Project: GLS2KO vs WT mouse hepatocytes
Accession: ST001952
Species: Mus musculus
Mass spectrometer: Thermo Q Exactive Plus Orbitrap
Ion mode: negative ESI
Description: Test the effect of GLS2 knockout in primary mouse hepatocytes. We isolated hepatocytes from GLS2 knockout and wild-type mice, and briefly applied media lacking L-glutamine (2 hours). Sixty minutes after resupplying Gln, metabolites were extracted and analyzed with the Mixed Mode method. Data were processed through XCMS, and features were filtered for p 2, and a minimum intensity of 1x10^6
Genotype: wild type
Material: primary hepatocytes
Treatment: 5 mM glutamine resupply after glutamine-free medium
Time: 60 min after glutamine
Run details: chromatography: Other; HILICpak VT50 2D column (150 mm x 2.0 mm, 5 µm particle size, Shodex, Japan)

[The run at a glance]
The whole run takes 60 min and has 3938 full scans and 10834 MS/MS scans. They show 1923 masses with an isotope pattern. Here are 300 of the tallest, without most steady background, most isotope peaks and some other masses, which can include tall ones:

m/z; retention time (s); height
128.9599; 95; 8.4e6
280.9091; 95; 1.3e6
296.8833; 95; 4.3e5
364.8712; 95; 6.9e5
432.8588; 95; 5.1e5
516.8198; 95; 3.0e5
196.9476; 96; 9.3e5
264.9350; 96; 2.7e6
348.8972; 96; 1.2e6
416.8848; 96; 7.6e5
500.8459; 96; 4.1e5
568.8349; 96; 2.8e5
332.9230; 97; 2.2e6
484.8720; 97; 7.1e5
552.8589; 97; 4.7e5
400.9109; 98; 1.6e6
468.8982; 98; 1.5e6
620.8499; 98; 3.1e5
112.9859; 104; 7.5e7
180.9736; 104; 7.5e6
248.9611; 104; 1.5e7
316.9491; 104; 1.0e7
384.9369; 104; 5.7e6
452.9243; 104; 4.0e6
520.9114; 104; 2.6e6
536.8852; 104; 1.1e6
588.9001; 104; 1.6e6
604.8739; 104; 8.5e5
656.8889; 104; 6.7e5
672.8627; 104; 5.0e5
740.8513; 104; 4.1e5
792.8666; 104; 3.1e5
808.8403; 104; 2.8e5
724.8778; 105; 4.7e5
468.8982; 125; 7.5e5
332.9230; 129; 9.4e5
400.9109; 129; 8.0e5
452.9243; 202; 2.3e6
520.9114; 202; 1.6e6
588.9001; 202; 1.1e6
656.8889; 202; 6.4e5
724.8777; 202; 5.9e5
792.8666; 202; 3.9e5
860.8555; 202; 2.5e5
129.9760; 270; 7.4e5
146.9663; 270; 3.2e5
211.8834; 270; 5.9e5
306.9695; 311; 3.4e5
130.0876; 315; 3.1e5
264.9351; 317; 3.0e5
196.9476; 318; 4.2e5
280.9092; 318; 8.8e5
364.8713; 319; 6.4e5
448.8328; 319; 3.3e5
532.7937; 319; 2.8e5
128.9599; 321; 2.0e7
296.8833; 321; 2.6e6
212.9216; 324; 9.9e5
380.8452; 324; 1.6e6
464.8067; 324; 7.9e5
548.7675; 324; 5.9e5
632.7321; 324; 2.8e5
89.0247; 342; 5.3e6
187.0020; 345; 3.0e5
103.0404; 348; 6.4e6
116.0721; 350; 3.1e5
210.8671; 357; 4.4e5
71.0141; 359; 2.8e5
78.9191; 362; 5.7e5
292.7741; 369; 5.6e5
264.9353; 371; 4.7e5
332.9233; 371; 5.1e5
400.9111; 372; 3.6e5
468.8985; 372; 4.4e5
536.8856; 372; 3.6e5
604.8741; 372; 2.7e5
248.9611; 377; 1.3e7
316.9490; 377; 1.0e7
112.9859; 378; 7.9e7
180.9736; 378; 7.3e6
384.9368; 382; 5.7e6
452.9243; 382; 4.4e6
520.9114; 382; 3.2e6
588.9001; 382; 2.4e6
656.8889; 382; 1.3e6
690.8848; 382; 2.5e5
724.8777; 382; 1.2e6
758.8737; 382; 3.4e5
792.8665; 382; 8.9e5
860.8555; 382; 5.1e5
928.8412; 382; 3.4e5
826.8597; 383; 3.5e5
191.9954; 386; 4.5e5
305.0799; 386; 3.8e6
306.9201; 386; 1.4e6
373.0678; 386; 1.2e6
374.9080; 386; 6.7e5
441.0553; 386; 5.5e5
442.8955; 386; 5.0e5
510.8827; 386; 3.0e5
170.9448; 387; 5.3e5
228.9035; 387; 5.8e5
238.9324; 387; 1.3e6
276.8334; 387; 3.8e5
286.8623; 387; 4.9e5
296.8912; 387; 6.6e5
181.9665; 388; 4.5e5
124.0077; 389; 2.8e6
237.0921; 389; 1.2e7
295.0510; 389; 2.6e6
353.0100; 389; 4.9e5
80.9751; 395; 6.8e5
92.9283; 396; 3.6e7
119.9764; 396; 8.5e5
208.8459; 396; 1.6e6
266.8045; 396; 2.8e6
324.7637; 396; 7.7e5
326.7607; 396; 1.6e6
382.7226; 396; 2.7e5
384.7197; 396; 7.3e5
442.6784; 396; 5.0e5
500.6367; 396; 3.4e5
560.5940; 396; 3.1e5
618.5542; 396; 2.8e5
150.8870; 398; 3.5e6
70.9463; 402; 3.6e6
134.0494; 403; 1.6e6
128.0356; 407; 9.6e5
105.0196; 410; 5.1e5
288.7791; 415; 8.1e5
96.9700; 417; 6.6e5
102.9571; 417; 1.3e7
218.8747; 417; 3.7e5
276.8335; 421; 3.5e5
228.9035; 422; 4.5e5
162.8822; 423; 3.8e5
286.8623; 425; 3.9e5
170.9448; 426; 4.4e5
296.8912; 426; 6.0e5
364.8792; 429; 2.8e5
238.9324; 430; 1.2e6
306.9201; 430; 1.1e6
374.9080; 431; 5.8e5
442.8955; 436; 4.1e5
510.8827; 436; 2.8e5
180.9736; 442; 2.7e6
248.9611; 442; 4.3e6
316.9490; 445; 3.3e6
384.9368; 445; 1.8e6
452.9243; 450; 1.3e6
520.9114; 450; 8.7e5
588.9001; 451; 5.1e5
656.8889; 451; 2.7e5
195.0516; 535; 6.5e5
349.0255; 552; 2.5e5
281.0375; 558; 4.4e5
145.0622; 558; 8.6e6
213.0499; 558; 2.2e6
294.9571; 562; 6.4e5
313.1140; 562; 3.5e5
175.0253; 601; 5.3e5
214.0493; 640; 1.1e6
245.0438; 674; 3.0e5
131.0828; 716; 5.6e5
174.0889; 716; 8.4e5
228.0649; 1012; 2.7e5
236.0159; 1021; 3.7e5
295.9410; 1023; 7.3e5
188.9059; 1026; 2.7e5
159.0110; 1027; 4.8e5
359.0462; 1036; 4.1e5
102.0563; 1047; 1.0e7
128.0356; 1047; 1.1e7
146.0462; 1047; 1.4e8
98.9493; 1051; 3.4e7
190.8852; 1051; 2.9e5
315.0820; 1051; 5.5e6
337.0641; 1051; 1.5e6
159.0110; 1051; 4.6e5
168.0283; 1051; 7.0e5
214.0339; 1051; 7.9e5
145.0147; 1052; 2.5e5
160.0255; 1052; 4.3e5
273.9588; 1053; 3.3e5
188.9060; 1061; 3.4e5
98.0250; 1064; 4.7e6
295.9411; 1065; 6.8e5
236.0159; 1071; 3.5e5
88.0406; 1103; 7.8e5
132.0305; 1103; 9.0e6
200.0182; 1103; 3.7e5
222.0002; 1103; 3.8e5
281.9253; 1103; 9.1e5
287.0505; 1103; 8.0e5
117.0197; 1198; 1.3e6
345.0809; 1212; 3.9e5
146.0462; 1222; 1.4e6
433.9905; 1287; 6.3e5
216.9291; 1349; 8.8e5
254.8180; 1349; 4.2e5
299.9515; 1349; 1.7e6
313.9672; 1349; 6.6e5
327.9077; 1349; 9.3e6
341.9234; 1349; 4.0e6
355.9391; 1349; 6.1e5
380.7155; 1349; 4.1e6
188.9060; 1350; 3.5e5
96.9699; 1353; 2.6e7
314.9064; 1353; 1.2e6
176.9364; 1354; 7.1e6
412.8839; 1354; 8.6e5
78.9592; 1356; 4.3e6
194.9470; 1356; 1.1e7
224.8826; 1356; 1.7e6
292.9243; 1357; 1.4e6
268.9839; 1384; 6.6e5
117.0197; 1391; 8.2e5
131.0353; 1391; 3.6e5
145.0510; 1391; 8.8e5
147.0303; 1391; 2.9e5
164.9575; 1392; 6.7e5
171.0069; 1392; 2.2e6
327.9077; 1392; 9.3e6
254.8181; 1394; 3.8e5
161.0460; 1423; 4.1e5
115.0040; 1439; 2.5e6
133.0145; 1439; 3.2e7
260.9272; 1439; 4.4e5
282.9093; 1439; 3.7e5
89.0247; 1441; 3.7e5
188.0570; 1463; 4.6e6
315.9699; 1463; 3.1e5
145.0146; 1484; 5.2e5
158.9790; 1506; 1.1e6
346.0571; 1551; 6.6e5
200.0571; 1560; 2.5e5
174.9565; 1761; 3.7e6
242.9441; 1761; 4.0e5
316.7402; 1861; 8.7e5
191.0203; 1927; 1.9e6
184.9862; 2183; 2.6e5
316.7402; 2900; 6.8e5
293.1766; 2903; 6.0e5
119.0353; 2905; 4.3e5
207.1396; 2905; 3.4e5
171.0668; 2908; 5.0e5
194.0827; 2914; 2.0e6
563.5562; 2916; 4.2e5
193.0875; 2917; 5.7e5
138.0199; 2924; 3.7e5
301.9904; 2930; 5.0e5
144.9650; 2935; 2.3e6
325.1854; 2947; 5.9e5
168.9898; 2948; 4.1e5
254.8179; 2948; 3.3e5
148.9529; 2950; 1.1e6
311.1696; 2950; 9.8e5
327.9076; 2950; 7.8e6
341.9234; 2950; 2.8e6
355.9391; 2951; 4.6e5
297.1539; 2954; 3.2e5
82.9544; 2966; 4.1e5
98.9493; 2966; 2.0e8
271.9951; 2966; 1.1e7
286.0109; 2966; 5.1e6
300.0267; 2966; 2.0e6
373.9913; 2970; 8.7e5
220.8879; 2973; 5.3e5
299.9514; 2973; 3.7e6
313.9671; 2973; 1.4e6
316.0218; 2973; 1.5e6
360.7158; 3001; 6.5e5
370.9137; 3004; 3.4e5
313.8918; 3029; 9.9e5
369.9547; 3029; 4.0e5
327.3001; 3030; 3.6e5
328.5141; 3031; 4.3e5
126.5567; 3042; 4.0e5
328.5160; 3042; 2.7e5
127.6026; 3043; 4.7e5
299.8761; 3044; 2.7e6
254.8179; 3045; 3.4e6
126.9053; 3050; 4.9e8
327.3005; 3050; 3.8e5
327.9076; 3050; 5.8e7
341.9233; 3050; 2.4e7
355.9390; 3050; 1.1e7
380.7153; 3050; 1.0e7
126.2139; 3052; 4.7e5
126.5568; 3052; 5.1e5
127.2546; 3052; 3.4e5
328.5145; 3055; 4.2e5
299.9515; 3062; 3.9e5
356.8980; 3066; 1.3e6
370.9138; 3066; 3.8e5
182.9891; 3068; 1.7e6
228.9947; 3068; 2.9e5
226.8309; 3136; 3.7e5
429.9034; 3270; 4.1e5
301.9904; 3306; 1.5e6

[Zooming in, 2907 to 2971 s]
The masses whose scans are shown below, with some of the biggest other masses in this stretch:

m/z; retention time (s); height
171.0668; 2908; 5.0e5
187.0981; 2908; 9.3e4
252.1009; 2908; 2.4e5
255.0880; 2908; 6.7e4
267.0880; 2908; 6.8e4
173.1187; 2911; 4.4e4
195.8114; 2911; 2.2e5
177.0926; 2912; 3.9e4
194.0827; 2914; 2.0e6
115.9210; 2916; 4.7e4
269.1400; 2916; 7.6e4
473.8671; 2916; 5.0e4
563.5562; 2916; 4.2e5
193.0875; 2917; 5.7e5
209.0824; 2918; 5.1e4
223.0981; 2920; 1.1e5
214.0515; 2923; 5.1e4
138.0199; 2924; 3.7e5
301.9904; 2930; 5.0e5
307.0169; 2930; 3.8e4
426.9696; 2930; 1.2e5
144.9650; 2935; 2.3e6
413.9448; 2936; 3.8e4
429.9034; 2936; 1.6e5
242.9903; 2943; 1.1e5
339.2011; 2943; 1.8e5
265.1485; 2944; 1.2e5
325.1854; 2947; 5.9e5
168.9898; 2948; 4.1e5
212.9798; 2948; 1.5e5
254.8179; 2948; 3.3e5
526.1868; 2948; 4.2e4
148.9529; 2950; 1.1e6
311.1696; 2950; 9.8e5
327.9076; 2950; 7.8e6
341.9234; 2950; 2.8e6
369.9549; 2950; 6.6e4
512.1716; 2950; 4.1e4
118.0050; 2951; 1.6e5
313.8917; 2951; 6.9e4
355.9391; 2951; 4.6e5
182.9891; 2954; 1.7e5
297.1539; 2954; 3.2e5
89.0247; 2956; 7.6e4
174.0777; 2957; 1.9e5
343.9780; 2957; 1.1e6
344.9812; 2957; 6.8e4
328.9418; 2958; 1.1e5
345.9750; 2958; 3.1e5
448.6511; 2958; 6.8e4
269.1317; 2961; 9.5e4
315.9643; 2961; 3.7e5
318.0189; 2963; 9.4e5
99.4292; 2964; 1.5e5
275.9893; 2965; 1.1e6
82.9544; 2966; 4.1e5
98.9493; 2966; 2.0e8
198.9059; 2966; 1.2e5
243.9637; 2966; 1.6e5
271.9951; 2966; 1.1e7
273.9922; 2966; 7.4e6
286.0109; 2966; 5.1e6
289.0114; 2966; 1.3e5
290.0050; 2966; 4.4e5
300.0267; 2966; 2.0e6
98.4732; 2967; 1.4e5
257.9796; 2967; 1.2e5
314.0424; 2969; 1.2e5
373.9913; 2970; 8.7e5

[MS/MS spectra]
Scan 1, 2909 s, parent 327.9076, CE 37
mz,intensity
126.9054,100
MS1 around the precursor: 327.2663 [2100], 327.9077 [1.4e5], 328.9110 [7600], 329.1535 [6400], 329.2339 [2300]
Likely inorganic or metal-containing ion. (p = 0.65)

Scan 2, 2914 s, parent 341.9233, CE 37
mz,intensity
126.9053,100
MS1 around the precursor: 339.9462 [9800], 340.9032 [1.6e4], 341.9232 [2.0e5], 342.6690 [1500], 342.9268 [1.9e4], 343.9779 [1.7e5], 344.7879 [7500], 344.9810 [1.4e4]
Likely inorganic or metal-containing ion. (p = 0.65)

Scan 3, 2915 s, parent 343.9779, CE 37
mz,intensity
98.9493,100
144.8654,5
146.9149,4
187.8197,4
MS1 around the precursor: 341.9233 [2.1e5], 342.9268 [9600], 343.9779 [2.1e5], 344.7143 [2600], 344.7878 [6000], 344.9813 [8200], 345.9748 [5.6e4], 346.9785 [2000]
Likely inorganic or metal-containing ion. (p = 0.65)

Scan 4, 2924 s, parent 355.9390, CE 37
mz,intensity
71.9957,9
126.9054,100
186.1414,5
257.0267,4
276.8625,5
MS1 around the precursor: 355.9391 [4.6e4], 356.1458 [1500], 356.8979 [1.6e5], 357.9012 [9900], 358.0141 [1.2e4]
Likely inorganic or metal-containing ion. (p = 0.65)

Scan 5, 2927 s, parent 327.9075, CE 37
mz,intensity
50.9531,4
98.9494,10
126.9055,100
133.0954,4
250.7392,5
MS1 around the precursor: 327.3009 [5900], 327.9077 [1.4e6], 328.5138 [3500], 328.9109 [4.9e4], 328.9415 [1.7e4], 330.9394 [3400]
Likely inorganic or metal-containing ion. (p = 0.65)

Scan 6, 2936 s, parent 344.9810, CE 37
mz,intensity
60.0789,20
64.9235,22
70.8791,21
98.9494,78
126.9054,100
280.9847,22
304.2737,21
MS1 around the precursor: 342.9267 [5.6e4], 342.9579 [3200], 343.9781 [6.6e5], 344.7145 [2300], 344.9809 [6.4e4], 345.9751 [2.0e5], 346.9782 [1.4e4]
Likely inorganic or metal-containing ion. (p = 0.65)

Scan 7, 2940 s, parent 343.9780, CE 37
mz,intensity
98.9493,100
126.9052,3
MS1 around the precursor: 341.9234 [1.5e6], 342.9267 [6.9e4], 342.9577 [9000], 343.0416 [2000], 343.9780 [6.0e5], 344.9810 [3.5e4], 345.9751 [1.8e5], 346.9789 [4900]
Likely inorganic or metal-containing ion. (p = 0.65)

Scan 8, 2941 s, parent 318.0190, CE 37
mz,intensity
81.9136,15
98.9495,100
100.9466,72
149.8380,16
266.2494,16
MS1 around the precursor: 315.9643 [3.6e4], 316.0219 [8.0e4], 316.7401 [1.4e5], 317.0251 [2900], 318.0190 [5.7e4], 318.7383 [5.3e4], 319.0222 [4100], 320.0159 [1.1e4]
Likely inorganic or metal-containing ion. (p = 0.65)

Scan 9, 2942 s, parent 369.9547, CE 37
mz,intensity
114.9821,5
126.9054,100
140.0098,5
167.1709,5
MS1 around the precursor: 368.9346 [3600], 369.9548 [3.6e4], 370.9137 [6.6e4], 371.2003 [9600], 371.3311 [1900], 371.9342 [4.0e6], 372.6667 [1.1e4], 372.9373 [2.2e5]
Likely inorganic or metal-containing ion. (p = 0.65)

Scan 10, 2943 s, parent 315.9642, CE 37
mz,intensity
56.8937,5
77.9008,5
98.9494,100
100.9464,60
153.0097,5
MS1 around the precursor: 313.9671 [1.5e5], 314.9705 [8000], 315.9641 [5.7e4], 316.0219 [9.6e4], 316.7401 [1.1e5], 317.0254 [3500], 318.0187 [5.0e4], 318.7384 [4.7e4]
Likely inorganic or metal-containing ion. (p = 0.65) The spectrum may be mixed.

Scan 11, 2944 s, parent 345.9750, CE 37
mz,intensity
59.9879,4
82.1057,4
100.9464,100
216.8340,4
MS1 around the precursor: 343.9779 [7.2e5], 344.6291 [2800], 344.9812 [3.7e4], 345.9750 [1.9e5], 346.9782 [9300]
Likely inorganic or metal-containing ion. (p = 0.65)

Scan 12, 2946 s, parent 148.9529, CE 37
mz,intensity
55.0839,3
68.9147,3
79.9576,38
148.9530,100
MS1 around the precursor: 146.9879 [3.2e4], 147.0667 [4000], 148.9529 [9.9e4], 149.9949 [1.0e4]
[M-H]- of CHF3O3S, probably Trifluoromethanesulfonic acid, O=S(=O)(O)C(F)(F)F. (p = 0.81).
Ranked candidates for CHF3O3S [M-H]-:
- Trifluoromethanesulfonic acid, O=S(=O)(O)C(F)(F)F, p=0.81
- not listed, p=0.19

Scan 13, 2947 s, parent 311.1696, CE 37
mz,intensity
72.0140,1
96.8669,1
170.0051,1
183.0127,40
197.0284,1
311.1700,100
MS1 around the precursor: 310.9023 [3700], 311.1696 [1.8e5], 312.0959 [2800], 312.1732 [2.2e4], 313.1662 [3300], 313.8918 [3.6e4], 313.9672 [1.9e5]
C17H27O3S-; most likely C17H28O3S as [M-H]-. No structure assigned. (p = 0.97).
Ranked candidates for C17H28O3S [M-H]-:
- 4-undecan-3-ylbenzenesulfonic acid, CCCCCCCCC(CC)c1ccc(S(=O)(=O)O)cc1, p=0.13
- 4-undecan-6-ylbenzenesulfonic acid, CCCCCC(CCCCC)c1ccc(S(=O)(=O)O)cc1, p=0.11
- C11-LAS, CCCCCCC(CCCC)c1ccc(S(=O)(=O)O)cc1, p=0.07
- 4-undecan-2-ylbenzenesulfonic acid, CCCCCCCCCC(C)c1ccc(S(=O)(=O)O)cc1, p=0.07
- not listed, p=0.62
Assigned peaks:
- 311.1700 = C17H27O3S- (precursor)
- 183.0127 = C8H7O3S- loss of C9H20

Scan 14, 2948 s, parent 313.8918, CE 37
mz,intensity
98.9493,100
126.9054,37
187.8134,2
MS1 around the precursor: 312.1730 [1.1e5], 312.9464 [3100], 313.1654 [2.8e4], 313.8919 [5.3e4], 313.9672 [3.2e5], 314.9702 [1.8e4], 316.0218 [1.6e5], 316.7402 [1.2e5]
Likely inorganic or metal-containing ion. (p = 0.65) The spectrum may be mixed.

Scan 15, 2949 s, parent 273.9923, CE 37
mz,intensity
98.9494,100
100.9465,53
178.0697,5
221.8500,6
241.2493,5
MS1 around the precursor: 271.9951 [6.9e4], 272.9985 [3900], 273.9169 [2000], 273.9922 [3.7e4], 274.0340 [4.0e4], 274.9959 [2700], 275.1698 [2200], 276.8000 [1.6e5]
Likely inorganic or metal-containing ion. (p = 0.65) The spectrum may be mixed.

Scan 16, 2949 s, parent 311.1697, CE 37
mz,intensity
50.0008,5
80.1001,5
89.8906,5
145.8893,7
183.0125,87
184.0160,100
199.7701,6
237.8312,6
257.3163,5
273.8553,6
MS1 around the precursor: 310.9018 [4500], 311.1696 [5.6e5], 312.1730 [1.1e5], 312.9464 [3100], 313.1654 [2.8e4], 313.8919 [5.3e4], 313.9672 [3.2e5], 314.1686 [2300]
The ion is C17H27O3S-. A better scan would help confirm this. Some main peaks are unassigned, so the spectrum may be mixed.

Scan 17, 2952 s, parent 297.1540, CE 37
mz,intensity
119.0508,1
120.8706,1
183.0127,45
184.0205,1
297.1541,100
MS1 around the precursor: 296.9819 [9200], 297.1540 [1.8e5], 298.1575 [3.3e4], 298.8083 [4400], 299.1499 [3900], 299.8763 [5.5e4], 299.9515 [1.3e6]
C16H25O3S-; most likely C16H26O3S as [M-H]-. No structure assigned. (p = 0.99).
Ranked candidates for C16H26O3S [M-H]-:
- 4-decan-3-ylbenzenesulfonic acid, CCCCCCCC(CC)c1ccc(S(=O)(=O)O)cc1, p=0.19
- 4-decan-2-ylbenzenesulfonic acid, CCCCCCCCC(C)c1ccc(S(=O)(=O)O)cc1, p=0.07
- 4-decylbenzenesulfonic acid, CCCCCCCCCCc1ccc(S(=O)(=O)O)cc1, p=0.05
- 4-decan-5-ylbenzenesulfonic acid, CCCCCC(CCCC)c1ccc(S(=O)(=O)O)cc1, p=0.04
- C10-LAS, CCCCCCC(CCC)c1ccc(S(=O)(=O)O)cc1, p=0.04
- not listed, p=0.61
Assigned peaks:
- 297.1541 = C16H25O3S- (precursor)
- 183.0127 = C8H7O3S- loss of C8H18

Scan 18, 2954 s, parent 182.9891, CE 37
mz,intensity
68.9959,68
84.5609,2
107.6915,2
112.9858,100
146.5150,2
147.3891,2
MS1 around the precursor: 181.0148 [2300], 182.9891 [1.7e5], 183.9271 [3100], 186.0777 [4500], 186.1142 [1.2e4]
The ion is C3HF6O2-. (p = 0.99).
Assigned peaks:
- 112.9858 = C2F3O2- loss of CHF3
- 68.9959 = CF3- loss of C2HF3O2

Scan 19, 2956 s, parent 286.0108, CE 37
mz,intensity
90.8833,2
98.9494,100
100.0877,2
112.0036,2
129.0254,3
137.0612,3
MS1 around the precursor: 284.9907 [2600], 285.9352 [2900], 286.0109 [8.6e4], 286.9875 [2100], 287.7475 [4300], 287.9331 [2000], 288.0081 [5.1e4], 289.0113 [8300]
Likely inorganic or metal-containing ion. (p = 0.65)

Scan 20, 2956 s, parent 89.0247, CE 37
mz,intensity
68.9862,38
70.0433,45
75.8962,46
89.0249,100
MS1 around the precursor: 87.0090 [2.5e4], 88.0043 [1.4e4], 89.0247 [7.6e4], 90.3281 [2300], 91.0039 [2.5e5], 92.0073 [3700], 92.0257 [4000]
The ion is C3H5O3-. Some main peaks are unassigned, so the spectrum may be mixed.

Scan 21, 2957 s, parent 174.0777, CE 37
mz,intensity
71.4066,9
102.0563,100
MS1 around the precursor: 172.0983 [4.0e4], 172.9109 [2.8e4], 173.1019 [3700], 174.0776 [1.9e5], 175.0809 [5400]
C7H12NO4-; most likely C7H13NO4 as [M-H]-. No structure assigned. (p = 0.94).
Ranked candidates for C7H13NO4 [M-H]-:
- Spermidic acid, O=C(O)CCCNCCC(=O)O, p=0.15
- not listed, p=0.85
Assigned peaks:
- 102.0563 = C4H8NO2- loss of C3H4O2

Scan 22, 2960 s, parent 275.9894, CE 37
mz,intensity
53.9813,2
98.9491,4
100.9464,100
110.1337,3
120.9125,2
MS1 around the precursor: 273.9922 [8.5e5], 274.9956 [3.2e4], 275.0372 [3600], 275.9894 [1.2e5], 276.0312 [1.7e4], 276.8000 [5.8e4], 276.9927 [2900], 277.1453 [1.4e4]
Likely inorganic or metal-containing ion. (p = 0.65)

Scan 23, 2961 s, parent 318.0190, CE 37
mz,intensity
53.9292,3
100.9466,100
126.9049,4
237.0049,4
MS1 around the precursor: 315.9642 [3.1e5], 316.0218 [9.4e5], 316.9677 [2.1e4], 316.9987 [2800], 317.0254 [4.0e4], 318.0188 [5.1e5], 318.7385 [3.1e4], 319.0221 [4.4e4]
Likely inorganic or metal-containing ion. (p = 0.65)

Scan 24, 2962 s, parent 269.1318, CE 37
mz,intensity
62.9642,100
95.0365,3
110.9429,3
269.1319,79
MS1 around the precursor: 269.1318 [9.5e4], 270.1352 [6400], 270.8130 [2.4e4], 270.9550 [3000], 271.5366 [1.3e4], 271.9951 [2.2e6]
Ion formula probably C14H22O3P-. (p = 0.67) Likely class: Benzene and substituted derivatives.

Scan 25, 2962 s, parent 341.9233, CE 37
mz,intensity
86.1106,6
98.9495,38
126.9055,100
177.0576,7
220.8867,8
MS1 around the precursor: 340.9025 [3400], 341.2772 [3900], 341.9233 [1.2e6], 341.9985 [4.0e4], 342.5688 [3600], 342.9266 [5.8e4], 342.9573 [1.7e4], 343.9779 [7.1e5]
Likely inorganic or metal-containing ion. (p = 0.65)

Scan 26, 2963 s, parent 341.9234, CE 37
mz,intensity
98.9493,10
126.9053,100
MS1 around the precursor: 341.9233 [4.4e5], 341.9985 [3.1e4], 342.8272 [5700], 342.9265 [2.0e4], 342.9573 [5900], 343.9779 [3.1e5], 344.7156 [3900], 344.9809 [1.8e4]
Likely inorganic or metal-containing ion. (p = 0.65)

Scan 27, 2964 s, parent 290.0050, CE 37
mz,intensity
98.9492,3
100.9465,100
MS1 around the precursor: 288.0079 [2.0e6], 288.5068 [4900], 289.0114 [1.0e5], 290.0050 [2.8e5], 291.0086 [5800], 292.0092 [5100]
Likely inorganic or metal-containing ion. (p = 0.65)

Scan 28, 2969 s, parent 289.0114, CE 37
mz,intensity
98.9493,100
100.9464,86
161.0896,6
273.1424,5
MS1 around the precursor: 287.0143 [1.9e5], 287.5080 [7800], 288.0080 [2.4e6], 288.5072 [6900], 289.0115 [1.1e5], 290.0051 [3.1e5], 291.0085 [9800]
Likely inorganic or metal-containing ion. (p = 0.65)

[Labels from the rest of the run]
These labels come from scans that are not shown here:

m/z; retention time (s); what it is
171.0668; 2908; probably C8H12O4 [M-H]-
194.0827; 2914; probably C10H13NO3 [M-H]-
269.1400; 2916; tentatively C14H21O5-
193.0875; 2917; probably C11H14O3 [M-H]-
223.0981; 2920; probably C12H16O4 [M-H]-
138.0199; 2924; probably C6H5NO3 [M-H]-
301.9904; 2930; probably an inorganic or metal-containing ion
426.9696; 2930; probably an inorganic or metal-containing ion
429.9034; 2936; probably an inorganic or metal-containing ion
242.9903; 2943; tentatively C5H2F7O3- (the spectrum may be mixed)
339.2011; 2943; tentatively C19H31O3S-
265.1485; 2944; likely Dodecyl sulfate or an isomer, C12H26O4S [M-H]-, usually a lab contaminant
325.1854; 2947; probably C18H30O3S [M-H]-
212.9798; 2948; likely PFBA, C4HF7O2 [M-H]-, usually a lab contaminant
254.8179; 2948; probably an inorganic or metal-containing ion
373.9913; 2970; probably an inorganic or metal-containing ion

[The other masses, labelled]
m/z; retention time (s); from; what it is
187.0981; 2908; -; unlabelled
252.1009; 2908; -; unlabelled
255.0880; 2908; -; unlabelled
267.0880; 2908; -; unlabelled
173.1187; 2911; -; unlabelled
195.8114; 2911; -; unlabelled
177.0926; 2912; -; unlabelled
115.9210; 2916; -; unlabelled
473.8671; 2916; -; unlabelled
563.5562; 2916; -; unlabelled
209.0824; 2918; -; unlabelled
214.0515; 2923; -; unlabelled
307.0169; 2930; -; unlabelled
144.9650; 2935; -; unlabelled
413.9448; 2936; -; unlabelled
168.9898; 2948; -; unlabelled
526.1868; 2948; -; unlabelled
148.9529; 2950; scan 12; likely Trifluoromethanesulfonic acid, CHF3O3S [M-H]-, usually a lab contaminant
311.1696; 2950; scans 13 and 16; probably C17H28O3S [M-H]-
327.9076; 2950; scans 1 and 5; probably an inorganic or metal-containing ion
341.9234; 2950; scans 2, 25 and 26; probably an inorganic or metal-containing ion
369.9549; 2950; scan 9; probably an inorganic or metal-containing ion
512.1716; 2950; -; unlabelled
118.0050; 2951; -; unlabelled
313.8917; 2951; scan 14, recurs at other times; probably an inorganic or metal-containing ion (perhaps background, or a peak's tail)
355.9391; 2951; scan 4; probably an inorganic or metal-containing ion
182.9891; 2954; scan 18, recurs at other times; C3HF6O2- (perhaps background, or a peak's tail)
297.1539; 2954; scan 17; probably C16H26O3S [M-H]-
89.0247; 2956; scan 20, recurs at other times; probably C3H5O3- (the spectrum may be mixed) (perhaps background, or a peak's tail)
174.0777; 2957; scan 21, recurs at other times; probably C7H13NO4 [M-H]- (perhaps background, or a peak's tail)
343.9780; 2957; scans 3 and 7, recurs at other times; probably an inorganic or metal-containing ion (perhaps background, or a peak's tail)
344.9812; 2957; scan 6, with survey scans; probably an isotope peak of 343.9780
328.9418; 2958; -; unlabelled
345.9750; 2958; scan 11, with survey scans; probably an isotope peak of 343.9780
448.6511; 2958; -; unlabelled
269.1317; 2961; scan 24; tentatively C14H22O3P-
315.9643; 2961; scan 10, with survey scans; probably an isotope peak of 313.9671
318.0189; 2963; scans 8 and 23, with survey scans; probably an isotope peak of 316.0218
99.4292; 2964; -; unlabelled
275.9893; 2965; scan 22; probably an inorganic or metal-containing ion
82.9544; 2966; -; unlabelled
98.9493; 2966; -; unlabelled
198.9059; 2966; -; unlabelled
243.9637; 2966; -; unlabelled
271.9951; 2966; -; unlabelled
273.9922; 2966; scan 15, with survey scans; probably an isotope peak of 271.9951
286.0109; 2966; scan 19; probably an inorganic or metal-containing ion
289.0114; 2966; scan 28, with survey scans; probably an isotope peak of 286.0109
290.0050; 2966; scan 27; probably an inorganic or metal-containing ion
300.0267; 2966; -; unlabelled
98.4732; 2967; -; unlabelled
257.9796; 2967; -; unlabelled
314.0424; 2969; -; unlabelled